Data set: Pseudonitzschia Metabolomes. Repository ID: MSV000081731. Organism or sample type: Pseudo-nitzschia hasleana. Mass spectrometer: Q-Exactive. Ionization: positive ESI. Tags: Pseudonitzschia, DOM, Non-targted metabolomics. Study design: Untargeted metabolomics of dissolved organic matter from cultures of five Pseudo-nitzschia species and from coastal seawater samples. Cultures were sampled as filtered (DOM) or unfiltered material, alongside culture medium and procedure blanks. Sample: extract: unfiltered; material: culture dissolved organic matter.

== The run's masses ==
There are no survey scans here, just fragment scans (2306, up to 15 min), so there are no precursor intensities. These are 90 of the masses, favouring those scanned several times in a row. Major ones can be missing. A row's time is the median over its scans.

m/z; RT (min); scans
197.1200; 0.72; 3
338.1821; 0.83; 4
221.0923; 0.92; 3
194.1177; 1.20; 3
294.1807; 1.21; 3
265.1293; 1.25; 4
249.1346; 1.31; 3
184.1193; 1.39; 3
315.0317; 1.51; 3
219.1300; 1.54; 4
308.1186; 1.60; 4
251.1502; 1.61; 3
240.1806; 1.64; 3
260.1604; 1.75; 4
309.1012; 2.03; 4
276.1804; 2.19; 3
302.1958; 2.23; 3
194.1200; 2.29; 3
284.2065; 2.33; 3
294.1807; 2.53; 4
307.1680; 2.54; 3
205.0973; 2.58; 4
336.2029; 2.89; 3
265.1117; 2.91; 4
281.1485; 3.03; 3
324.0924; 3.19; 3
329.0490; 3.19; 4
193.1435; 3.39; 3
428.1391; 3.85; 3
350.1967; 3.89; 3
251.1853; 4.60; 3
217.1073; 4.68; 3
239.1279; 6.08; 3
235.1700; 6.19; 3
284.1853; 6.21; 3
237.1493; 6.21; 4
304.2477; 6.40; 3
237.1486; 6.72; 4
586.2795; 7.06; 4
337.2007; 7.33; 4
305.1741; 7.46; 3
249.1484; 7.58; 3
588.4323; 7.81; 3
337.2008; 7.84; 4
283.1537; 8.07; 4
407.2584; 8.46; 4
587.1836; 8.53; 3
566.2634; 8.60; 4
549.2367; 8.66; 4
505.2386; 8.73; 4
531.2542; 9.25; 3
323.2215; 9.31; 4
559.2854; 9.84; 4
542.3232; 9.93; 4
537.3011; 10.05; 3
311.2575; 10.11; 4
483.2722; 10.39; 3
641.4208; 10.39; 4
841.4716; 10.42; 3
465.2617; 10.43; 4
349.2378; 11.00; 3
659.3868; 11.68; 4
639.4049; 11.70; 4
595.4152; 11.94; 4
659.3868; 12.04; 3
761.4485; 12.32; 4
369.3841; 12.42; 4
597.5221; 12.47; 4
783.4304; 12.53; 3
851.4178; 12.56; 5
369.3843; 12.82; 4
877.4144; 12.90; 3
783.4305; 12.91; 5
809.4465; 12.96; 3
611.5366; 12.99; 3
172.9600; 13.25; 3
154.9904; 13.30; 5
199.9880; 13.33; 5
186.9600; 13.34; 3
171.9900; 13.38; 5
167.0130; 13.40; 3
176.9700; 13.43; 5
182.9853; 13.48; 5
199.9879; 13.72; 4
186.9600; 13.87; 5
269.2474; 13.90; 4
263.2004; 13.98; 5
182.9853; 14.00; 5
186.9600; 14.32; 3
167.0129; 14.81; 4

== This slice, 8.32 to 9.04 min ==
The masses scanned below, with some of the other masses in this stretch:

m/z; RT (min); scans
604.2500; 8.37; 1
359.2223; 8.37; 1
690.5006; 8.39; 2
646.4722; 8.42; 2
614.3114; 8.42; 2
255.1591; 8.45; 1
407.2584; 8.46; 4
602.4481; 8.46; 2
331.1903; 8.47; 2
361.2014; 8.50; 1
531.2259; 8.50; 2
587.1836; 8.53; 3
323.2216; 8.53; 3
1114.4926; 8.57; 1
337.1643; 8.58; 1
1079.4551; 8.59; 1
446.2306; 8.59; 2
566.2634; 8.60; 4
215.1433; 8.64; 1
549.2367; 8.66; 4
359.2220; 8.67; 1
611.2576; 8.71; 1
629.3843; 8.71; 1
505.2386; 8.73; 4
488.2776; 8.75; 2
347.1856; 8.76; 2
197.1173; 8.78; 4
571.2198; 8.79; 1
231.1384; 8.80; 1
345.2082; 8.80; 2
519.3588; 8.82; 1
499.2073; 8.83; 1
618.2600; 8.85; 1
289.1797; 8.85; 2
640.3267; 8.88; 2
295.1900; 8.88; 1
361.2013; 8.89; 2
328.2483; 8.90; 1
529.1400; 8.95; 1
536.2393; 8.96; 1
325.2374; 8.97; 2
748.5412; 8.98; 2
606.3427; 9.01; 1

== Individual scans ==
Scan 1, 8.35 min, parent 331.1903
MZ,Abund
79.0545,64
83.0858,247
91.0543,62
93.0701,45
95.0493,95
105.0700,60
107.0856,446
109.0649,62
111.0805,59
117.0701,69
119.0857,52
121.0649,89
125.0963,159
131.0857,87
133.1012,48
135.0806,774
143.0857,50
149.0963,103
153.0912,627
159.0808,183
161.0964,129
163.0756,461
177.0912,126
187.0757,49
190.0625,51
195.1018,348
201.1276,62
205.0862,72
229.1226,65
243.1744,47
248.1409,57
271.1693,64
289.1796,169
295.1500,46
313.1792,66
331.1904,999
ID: The ion is C20H27O4+. (p = 1.00).
Annotated peaks: m/z 331.1904 C20H27O4+ precursor | m/z 313.1792 C20H25O3+ | m/z 289.1796 C18H25O3+ | m/z 271.1693 C18H23O2+ | m/z 243.1744 C17H23O+ | m/z 229.1226 C15H17O2+ | m/z 205.0862 C12H13O3+ | m/z 201.1276 C14H17O+ | m/z 195.1018 C11H15O3+ | m/z 187.0757 C12H11O2+ | m/z 177.0912 C11H13O2+ | m/z 163.0756 C10H11O2+ | m/z 161.0964 C11H13O+ | m/z 159.0808 C11H11O+ | m/z 153.0912 C9H13O2+ | m/z 149.0963 C10H13O+ | m/z 143.0857 C11H11+ | m/z 135.0806 C9H11O+ | m/z 133.1012 C10H13+ | m/z 131.0857 C10H11+ | m/z 125.0963 C8H13O+ | m/z 121.0649 C8H9O+ | m/z 119.0857 C9H11+ | m/z 117.0701 C9H9+ | m/z 111.0805 C7H11O+ | m/z 109.0649 C7H9O+ | m/z 107.0856 C8H11+ | m/z 105.0700 C8H9+ | m/z 95.0493 C6H7O+ | m/z 93.0701 C7H9+ | m/z 91.0543 C7H7+ | m/z 83.0858 C6H11+ | m/z 79.0545 C6H7+

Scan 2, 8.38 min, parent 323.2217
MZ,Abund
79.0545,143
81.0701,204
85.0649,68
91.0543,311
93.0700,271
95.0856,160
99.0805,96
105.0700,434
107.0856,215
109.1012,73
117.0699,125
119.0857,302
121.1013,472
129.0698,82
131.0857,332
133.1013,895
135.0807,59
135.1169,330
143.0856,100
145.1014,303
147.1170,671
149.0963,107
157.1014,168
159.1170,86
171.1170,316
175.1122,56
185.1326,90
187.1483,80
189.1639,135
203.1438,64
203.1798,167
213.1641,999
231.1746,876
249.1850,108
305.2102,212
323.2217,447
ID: The ion is C19H31O4+. (p = 1.00).
Annotated peaks: m/z 323.2217 C19H31O4+ precursor | m/z 305.2102 C19H29O3+ | m/z 249.1850 C16H25O2+ | m/z 231.1746 C16H23O+ | m/z 213.1641 C16H21+ | m/z 203.1798 C15H23+ | m/z 203.1438 C14H19O+ | m/z 189.1639 C14H21+ | m/z 187.1483 C14H19+ | m/z 175.1122 C12H15O+ | m/z 171.1170 C13H15+ | m/z 159.1170 C12H15+ | m/z 157.1014 C12H13+ | m/z 149.0963 C10H13O+ | m/z 147.1170 C11H15+ | m/z 145.1014 C11H13+ | m/z 143.0856 C11H11+ | m/z 135.1169 C10H15+ | m/z 135.0807 C9H11O+ | m/z 133.1013 C10H13+ | m/z 131.0857 C10H11+ | m/z 129.0698 C10H9+ | m/z 121.1013 C9H13+ | m/z 119.0857 C9H11+ | m/z 117.0699 C9H9+ | m/z 109.1012 C8H13+ | m/z 107.0856 C8H11+ | m/z 105.0700 C8H9+ | m/z 99.0805 C6H11O+ | m/z 95.0856 C7H11+ | m/z 93.0700 C7H9+ | m/z 91.0543 C7H7+ | m/z 85.0649 C5H9O+ | m/z 81.0701 C6H9+ | m/z 79.0545 C6H7+

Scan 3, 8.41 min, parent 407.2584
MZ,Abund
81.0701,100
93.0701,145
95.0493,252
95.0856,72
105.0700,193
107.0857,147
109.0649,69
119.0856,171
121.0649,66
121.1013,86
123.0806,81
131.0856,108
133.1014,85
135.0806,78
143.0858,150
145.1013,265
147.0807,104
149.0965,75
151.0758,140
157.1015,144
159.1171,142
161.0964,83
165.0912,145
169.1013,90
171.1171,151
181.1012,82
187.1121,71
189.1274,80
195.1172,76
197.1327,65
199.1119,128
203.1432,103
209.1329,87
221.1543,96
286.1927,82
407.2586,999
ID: Best ion formula, uncertain: C27H35O3+. (p = 0.84).
Annotated peaks: m/z 407.2586 C27H35O3+ precursor | m/z 286.1927 C19H26O2+• | m/z 221.1543 C14H21O2+ | m/z 209.1329 C16H17+ | m/z 203.1432 C14H19O+ | m/z 199.1119 C14H15O+ | m/z 197.1327 C15H17+ | m/z 195.1172 C15H15+ | m/z 189.1274 C13H17O+ | m/z 187.1121 C13H15O+ | m/z 181.1012 C14H13+ | m/z 171.1171 C13H15+ | m/z 169.1013 C13H13+ | m/z 165.0912 C10H13O2+ | m/z 161.0964 C11H13O+ | m/z 159.1171 C12H15+ | m/z 157.1015 C12H13+ | m/z 151.0758 C9H11O2+ | m/z 149.0965 C10H13O+ | m/z 147.0807 C10H11O+ | m/z 145.1013 C11H13+ | m/z 143.0858 C11H11+ | m/z 135.0806 C9H11O+ | m/z 133.1014 C10H13+ | m/z 131.0856 C10H11+ | m/z 123.0806 C8H11O+ | m/z 121.1013 C9H13+ | m/z 121.0649 C8H9O+ | m/z 119.0856 C9H11+ | m/z 109.0649 C7H9O+ | m/z 107.0857 C8H11+ | m/z 105.0700 C8H9+ | m/z 95.0856 C7H11+ | m/z 95.0493 C6H7O+ | m/z 93.0701 C7H9+ | m/z 81.0701 C6H9+

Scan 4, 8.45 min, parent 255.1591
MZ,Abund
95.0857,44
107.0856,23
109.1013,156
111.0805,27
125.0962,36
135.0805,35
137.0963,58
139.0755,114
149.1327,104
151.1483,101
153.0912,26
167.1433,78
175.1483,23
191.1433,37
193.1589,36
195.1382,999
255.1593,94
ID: The ion is C14H23O4+. (p = 0.99).
Annotated peaks: m/z 255.1593 C14H23O4+ precursor | m/z 195.1382 C12H19O2+ | m/z 167.1433 C11H19O+ | m/z 151.1483 C11H19+ | m/z 149.1327 C11H17+ | m/z 139.0755 C8H11O2+ | m/z 137.0963 C9H13O+ | m/z 109.1013 C8H13+ | m/z 95.0857 C7H11+

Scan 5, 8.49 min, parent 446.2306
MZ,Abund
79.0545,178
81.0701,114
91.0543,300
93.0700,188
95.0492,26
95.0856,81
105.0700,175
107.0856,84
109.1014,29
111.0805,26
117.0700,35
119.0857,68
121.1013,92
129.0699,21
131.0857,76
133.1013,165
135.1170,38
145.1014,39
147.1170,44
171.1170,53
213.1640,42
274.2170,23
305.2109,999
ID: Fragments are those of a lysophosphatidylethanolamine. Mass fits LPE 16:4, C21H36NO7P, as [M+H]+. Double-bond position and branching are not determined.
Annotated peaks: m/z 305.2109 C19H29O3+ | m/z 213.1640 C16H21+ | m/z 171.1170 C13H15+ | m/z 147.1170 C11H15+ | m/z 133.1013 C10H13+ | m/z 131.0857 C10H11+ | m/z 121.1013 C9H13+ | m/z 119.0857 C9H11+ | m/z 107.0856 C8H11+ | m/z 105.0700 C8H9+ | m/z 95.0856 C7H11+ | m/z 93.0700 C7H9+ | m/z 91.0543 C7H7+ | m/z 81.0701 C6H9+ | m/z 79.0545 C6H7+

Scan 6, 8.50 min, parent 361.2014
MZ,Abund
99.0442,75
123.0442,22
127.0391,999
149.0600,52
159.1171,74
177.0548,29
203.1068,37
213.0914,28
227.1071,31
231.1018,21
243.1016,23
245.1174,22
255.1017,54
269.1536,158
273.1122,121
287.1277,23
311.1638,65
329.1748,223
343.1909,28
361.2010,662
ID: The ion is C21H29O5+. (p = 0.98).
Annotated peaks: m/z 361.2010 C21H29O5+ precursor | m/z 329.1748 C20H25O4+ | m/z 311.1638 C20H23O3+ | m/z 273.1122 C16H17O4+ | m/z 269.1536 C18H21O2+ | m/z 159.1171 C12H15+ | m/z 149.0600 C9H9O2+ | m/z 127.0391 C6H7O3+ | m/z 99.0442 C5H7O2+

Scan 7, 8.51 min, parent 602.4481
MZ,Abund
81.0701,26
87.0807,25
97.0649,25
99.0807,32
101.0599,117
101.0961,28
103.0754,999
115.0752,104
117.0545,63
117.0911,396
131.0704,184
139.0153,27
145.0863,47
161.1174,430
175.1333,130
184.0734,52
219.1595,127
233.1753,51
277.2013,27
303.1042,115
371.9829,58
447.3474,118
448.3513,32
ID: Ion C29H64NO11+, likely [M+NH4]+ of C29H60O11; structure open. (p = 0.97).
Annotated peaks: m/z 233.1753 C12H25O4+ | m/z 219.1595 C11H23O4+ | m/z 175.1333 C9H19O3+ | m/z 161.1174 C8H17O3+ | m/z 145.0863 C7H13O3+ | m/z 131.0704 C6H11O3+ | m/z 117.0911 C6H13O2+ | m/z 117.0545 C5H9O3+ | m/z 115.0752 C6H11O2+ | m/z 103.0754 C5H11O2+ | m/z 101.0599 C5H9O2+

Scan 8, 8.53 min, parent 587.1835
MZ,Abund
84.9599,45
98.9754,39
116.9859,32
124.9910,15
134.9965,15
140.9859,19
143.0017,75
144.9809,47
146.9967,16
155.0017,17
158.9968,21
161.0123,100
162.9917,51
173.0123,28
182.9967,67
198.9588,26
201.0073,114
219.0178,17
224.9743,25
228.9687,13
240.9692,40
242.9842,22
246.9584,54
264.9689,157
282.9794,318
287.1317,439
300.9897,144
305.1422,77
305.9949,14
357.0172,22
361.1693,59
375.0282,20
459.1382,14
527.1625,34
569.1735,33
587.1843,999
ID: Ranked ion formulas (unconfirmed): C24H35N4O9S2+, score 0.12. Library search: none.

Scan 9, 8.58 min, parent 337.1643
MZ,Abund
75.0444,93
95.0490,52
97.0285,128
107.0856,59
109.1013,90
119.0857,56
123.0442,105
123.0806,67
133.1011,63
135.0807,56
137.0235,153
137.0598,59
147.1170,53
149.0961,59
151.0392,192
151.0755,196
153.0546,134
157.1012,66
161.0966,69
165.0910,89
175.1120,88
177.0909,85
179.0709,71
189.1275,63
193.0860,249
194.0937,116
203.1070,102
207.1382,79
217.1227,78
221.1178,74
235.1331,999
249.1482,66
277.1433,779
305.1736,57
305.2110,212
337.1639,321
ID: Best ion formula, uncertain: C18H25O6+. (p = 0.89).
Annotated peaks: m/z 337.1639 C18H25O6+ precursor | m/z 277.1433 C16H21O4+ | m/z 249.1482 C15H21O3+ | m/z 235.1331 C14H19O3+ | m/z 221.1178 C13H17O3+ | m/z 217.1227 C14H17O2+ | m/z 207.1382 C13H19O2+ | m/z 203.1070 C13H15O2+ | m/z 194.0937 C11H14O3+• | m/z 193.0860 C11H13O3+ | m/z 189.1275 C13H17O+ | m/z 179.0709 C10H11O3+ | m/z 177.0909 C11H13O2+ | m/z 175.1120 C12H15O+ | m/z 165.0910 C10H13O2+ | m/z 161.0966 C11H13O+ | m/z 157.1012 C12H13+ | m/z 153.0546 C8H9O3+ | m/z 151.0755 C9H11O2+ | m/z 151.0392 C8H7O3+ | m/z 149.0961 C10H13O+ | m/z 147.1170 C11H15+ | m/z 137.0598 C8H9O2+ | m/z 137.0235 C7H5O3+ | m/z 135.0807 C9H11O+ | m/z 133.1011 C10H13+ | m/z 123.0806 C8H11O+ | m/z 123.0442 C7H7O2+ | m/z 119.0857 C9H11+ | m/z 109.1013 C8H13+ | m/z 107.0856 C8H11+ | m/z 97.0285 C5H5O2+ | m/z 95.0490 C6H7O+ | m/z 75.0444 C3H7O2+

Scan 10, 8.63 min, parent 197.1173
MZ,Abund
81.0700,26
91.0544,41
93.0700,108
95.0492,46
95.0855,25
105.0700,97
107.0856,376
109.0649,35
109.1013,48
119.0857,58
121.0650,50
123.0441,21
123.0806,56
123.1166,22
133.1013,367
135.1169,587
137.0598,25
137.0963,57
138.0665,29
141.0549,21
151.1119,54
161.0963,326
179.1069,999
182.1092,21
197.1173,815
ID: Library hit: Loliolide; C11H16O3; [M+H]+; CC1(C)CC(O)CC2(C)OC(=O)C=C12.
Annotated peaks: m/z 197.1173 C11H17O3+ precursor | m/z 179.1069 C11H15O2+ | m/z 161.0963 C11H13O+ | m/z 151.1119 C10H15O+ | m/z 137.0963 C9H13O+ | m/z 137.0598 C8H9O2+ | m/z 135.1169 C10H15+ | m/z 133.1013 C10H13+ | m/z 123.1166 C9H15+ | m/z 123.0806 C8H11O+ | m/z 123.0441 C7H7O2+ | m/z 121.0650 C8H9O+ | m/z 119.0857 C9H11+ | m/z 109.1013 C8H13+ | m/z 109.0649 C7H9O+ | m/z 107.0856 C8H11+ | m/z 105.0700 C8H9+ | m/z 95.0855 C7H11+ | m/z 95.0492 C6H7O+ | m/z 93.0700 C7H9+ | m/z 91.0544 C7H7+ | m/z 81.0700 C6H9+

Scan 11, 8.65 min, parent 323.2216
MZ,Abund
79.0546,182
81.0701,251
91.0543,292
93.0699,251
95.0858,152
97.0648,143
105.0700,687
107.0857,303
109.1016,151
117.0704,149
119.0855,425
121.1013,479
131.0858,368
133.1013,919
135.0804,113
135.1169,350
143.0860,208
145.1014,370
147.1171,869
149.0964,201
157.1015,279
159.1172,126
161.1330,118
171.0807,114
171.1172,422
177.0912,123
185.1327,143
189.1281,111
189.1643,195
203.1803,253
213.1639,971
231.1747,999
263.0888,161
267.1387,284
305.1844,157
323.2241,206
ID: The ion is C19H31O4+. (p = 1.00).
Annotated peaks: m/z 323.2241 C19H31O4+ precursor | m/z 231.1747 C16H23O+ | m/z 213.1639 C16H21+ | m/z 203.1803 C15H23+ | m/z 189.1643 C14H21+ | m/z 189.1281 C13H17O+ | m/z 177.0912 C11H13O2+ | m/z 171.1172 C13H15+ | m/z 171.0807 C12H11O+ | m/z 161.1330 C12H17+ | m/z 159.1172 C12H15+ | m/z 157.1015 C12H13+ | m/z 149.0964 C10H13O+ | m/z 147.1171 C11H15+ | m/z 145.1014 C11H13+ | m/z 143.0860 C11H11+ | m/z 135.1169 C10H15+ | m/z 135.0804 C9H11O+ | m/z 133.1013 C10H13+ | m/z 131.0858 C10H11+ | m/z 121.1013 C9H13+ | m/z 119.0855 C9H11+ | m/z 117.0704 C9H9+ | m/z 109.1016 C8H13+ | m/z 107.0857 C8H11+ | m/z 105.0700 C8H9+ | m/z 97.0648 C6H9O+ | m/z 95.0858 C7H11+ | m/z 93.0699 C7H9+ | m/z 91.0543 C7H7+ | m/z 81.0701 C6H9+ | m/z 79.0546 C6H7+

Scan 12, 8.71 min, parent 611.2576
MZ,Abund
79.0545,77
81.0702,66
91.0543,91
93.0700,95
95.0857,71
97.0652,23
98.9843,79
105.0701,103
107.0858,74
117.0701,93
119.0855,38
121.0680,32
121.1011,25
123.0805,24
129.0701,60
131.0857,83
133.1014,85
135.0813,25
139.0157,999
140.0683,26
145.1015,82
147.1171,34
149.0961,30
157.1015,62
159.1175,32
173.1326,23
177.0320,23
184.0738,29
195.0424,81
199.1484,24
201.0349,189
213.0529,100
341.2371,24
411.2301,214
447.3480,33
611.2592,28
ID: By mass alone: 157.1015 C12H13+, 145.1015 C11H13+, 133.1014 C10H13+, 131.0857 C10H11+, 129.0701 C10H9+, 117.0701 C9H9+, 107.0858 C8H11+, 105.0701 C8H9+, 95.0857 C7H11+, 93.0700 C7H9+, 91.0543 C7H7+, 81.0702 C6H9+, 79.0545 C6H7+. Ranked ion formulas (unconfirmed): C30H40N2NaO10+, score 0.12. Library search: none.

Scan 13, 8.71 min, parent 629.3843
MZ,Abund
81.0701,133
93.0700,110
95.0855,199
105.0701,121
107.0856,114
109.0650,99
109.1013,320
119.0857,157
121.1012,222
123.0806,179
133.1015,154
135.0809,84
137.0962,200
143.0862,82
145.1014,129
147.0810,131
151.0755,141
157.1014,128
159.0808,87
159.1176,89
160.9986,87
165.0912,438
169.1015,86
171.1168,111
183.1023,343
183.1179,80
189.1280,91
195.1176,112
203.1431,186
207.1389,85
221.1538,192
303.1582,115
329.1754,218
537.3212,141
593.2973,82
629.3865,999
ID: Ranked ion formulas (unconfirmed): C40H53O6+, score 0.65. If right, neutral C40H52O6, [M+H]+. If C40H53O6+: assigned ions: 537.3212 C33H45O6+, 329.1754 C20H25O4+, 303.1582 C18H23O4+, 221.1538 C14H21O2+, 207.1389 C13H19O2+, 203.1431 C14H19O+, 195.1176 C15H15+, 189.1280 C13H17O+, 183.1179 C14H15+, 183.1023 C10H15O3+, 171.1168 C13H15+, 169.1015 C13H13+, 165.0912 C10H13O2+, 159.1176 C12H15+, 159.0808 C11H11O+, 157.1014 C12H13+, 151.0755 C9H11O2+, 147.0810 C10H11O+, 145.1014 C11H13+, 143.0862 C11H11+, 137.0962 C9H13O+, 135.0809 C9H11O+, 133.1015 C10H13+, 123.0806 C8H11O+, 121.1012 C9H13+, 119.0857 C9H11+, 109.1013 C8H13+, 109.0650 C7H9O+, 107.0856 C8H11+, 105.0701 C8H9+, 95.0855 C7H11+, 93.0700 C7H9+, 81.0701 C6H9+. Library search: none.

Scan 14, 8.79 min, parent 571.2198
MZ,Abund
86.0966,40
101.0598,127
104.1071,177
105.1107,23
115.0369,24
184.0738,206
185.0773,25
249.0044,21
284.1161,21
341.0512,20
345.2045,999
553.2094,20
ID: A weak lead: SQMG 16:4, C25H40O11S, [M+Na]+. Another ion of the same compound would help confirm this. (p = 0.61).
Annotated peaks: m/z 345.2045 C19H30NaO4+ | m/z 101.0598 C5H9O2+

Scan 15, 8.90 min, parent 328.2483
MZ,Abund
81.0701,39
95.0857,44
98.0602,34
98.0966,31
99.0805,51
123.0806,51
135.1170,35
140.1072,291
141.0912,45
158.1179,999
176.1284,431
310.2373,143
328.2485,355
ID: Likely CC(C)CC1NC(=O)CCCCCCCC(C)OC(=O)CC1O or a close isomer (C18H33NO4, [M+H]+). (p = 0.77).
Annotated peaks: m/z 328.2485 C18H34NO4+ precursor | m/z 310.2373 C18H32NO3+ | m/z 176.1284 C8H18NO3+ | m/z 158.1179 C8H16NO2+ | m/z 141.0912 C8H13O2+ | m/z 140.1072 C8H14NO+ | m/z 123.0806 C8H11O+ | m/z 99.0805 C6H11O+ | m/z 95.0857 C7H11+
Ranked candidates for C18H33NO4 [M+H]+: CC(C)CC1NC(=O)CCCCCCCC(C)OC(=O)CC1O: 0.32 | not listed: 0.68

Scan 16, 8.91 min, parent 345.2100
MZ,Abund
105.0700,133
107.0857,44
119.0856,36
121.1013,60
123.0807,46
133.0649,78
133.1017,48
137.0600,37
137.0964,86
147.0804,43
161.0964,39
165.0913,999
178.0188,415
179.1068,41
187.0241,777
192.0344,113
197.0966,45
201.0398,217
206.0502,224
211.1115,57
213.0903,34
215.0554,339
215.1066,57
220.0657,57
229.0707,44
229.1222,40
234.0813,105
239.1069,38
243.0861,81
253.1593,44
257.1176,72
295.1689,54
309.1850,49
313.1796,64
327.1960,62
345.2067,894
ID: By mass alone: 137.0964 C9H13O+, 121.1013 C9H13+, 105.0700 C8H9+. No confident formula. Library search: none.

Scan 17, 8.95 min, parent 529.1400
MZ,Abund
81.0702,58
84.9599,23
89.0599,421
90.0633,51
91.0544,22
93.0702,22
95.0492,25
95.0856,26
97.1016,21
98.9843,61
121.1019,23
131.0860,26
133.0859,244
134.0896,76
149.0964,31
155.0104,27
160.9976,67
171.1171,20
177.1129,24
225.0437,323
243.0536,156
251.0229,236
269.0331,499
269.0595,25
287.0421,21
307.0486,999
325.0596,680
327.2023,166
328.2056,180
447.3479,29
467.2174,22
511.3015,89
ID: By mass alone: 133.0859 C6H13O3+, 89.0599 C4H9O2+, 81.0702 C6H9+. Often a marker: 133.0859 (polyethylene glycol unit), 89.0599 (polyethylene glycol unit); isomers are possible. No confident formula. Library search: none.

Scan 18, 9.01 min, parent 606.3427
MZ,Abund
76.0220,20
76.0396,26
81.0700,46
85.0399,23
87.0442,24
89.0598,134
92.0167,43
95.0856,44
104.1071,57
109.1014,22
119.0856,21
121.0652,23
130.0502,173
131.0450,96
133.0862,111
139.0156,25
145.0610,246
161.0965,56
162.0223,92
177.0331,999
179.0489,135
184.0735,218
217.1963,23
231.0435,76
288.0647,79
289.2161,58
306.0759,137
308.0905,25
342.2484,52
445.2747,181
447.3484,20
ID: By mass alone: 145.0610 C5H9N2O3+, 133.0862 C6H13O3+, 130.0502 C5H8NO3+, 104.1071 C5H14NO+, 89.0598 C4H9O2+. No confident formula. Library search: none.

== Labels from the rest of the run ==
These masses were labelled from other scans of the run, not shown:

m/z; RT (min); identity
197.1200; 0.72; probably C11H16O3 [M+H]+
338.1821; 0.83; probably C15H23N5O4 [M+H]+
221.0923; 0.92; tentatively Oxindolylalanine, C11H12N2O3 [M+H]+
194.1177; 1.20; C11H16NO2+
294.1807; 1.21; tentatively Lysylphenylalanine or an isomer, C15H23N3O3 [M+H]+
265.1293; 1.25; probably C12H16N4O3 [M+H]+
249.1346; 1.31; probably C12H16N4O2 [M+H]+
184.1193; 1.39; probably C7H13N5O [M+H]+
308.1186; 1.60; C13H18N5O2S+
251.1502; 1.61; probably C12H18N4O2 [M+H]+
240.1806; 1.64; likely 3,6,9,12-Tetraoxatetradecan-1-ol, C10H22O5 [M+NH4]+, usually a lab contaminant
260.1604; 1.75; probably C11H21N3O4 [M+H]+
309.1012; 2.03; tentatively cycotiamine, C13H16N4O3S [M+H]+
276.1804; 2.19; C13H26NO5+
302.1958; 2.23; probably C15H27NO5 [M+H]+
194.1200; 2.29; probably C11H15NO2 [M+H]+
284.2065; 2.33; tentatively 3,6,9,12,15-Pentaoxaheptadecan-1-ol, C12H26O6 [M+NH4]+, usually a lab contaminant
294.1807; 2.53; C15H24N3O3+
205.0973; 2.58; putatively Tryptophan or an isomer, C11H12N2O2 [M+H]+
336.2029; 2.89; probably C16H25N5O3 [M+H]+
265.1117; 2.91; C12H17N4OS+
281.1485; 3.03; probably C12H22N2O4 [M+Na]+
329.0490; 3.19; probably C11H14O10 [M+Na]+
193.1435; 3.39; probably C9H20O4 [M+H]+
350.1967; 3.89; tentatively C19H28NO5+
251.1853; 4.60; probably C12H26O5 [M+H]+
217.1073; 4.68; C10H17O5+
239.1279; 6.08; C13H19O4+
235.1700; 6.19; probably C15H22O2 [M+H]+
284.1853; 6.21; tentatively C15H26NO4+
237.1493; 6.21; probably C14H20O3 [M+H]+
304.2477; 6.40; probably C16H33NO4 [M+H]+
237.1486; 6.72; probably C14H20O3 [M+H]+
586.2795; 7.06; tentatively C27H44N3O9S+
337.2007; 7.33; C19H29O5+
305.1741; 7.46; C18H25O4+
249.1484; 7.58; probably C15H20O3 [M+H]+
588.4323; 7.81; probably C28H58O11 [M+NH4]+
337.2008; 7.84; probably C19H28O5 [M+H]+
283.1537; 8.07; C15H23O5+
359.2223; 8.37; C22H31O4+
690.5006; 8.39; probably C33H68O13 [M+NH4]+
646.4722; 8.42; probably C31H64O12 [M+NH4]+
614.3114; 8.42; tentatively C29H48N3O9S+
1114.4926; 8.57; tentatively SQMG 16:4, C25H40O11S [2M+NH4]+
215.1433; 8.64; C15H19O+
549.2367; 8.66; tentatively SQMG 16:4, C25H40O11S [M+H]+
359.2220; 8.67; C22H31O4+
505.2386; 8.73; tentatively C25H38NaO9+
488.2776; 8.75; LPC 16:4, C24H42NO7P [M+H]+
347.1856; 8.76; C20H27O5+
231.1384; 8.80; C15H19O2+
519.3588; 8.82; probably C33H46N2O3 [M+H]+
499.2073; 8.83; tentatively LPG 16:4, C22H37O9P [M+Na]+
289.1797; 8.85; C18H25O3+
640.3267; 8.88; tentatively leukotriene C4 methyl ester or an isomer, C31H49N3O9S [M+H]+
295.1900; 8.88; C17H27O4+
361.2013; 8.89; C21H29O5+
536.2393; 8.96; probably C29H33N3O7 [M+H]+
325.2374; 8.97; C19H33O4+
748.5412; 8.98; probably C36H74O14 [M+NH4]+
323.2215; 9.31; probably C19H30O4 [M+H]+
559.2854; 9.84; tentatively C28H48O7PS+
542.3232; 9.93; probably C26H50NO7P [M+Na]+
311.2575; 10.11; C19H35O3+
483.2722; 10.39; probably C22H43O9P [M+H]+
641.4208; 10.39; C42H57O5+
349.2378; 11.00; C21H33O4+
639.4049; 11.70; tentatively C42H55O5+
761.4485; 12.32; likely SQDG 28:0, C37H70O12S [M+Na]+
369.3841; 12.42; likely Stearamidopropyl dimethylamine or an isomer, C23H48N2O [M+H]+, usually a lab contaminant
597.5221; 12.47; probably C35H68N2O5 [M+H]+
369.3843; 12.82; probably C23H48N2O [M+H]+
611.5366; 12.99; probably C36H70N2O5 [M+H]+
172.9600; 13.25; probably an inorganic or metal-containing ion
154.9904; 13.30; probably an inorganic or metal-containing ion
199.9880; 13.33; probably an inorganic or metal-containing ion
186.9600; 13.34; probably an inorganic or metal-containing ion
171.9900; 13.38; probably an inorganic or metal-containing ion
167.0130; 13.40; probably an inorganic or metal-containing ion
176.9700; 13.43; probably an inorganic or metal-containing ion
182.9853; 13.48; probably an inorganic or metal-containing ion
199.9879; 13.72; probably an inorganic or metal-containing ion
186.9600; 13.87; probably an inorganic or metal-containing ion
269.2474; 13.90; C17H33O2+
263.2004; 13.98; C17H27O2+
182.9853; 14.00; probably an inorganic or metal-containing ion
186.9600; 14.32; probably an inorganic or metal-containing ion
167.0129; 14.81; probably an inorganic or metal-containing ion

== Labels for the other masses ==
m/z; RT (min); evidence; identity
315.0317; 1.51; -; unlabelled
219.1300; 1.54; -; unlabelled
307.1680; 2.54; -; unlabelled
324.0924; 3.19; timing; probably [M+NH4]+ of the molecule that gives 329.0490 (C11H14O10)
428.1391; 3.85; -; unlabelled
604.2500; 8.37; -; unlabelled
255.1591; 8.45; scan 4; C14H23O4+
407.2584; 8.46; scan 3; tentatively C27H35O3+
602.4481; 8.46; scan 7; probably C29H60O11 [M+NH4]+
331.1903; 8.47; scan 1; C20H27O4+
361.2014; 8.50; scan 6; C21H29O5+
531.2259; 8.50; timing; probably [M+H-H2O]+ of the molecule that gives 1114.4926 (tentatively SQMG 16:4)
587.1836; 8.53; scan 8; unlabelled
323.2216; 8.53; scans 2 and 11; C19H31O4+
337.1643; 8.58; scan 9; tentatively C18H25O6+
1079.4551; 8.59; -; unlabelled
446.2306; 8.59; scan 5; LPE 16:4, C21H36NO7P [M+H]+
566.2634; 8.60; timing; probably [M+NH4]+ of the molecule that gives 549.2367 (tentatively SQMG 16:4)
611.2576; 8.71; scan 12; unlabelled
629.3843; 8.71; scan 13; unlabelled
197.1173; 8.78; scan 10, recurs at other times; putatively Loliolide, C11H16O3 [M+H]+ (perhaps background, or a peak's tail)
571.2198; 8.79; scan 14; tentatively SQMG 16:4, C25H40O11S [M+Na]+
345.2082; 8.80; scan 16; unlabelled
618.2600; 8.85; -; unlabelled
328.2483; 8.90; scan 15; likely CC(C)CC1NC(=O)CCCCCCCC(C)OC(=O)CC1O or an isomer, C18H33NO4 [M+H]+
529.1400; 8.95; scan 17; unlabelled
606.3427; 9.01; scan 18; unlabelled
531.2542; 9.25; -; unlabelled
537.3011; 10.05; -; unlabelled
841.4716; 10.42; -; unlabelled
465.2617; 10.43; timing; probably [M+H-H2O]+ of the molecule that gives 483.2722 (C22H43O9P)
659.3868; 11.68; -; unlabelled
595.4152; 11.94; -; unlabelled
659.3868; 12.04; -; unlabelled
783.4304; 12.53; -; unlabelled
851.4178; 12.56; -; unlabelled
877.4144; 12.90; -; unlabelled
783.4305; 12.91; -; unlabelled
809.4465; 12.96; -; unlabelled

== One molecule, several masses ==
- At 3.19 min, 2 masses probably come from one molecule, C11H14O10: 329.0490 [M+Na]+ and 324.0924 [M+NH4]+.
- At 8.57 min, 2 masses probably come from one molecule, tentatively SQMG 16:4 (C25H40O11S): 1114.4926 [2M+NH4]+ and 531.2259 [M+H-H2O]+.
- At 8.66 min, 2 masses probably come from one molecule, tentatively SQMG 16:4 (C25H40O11S): 549.2367 [M+H]+ and 566.2634 [M+NH4]+.
- At 10.39 min, 2 masses probably come from one molecule, C22H43O9P: 483.2722 [M+H]+ and 465.2617 [M+H-H2O]+.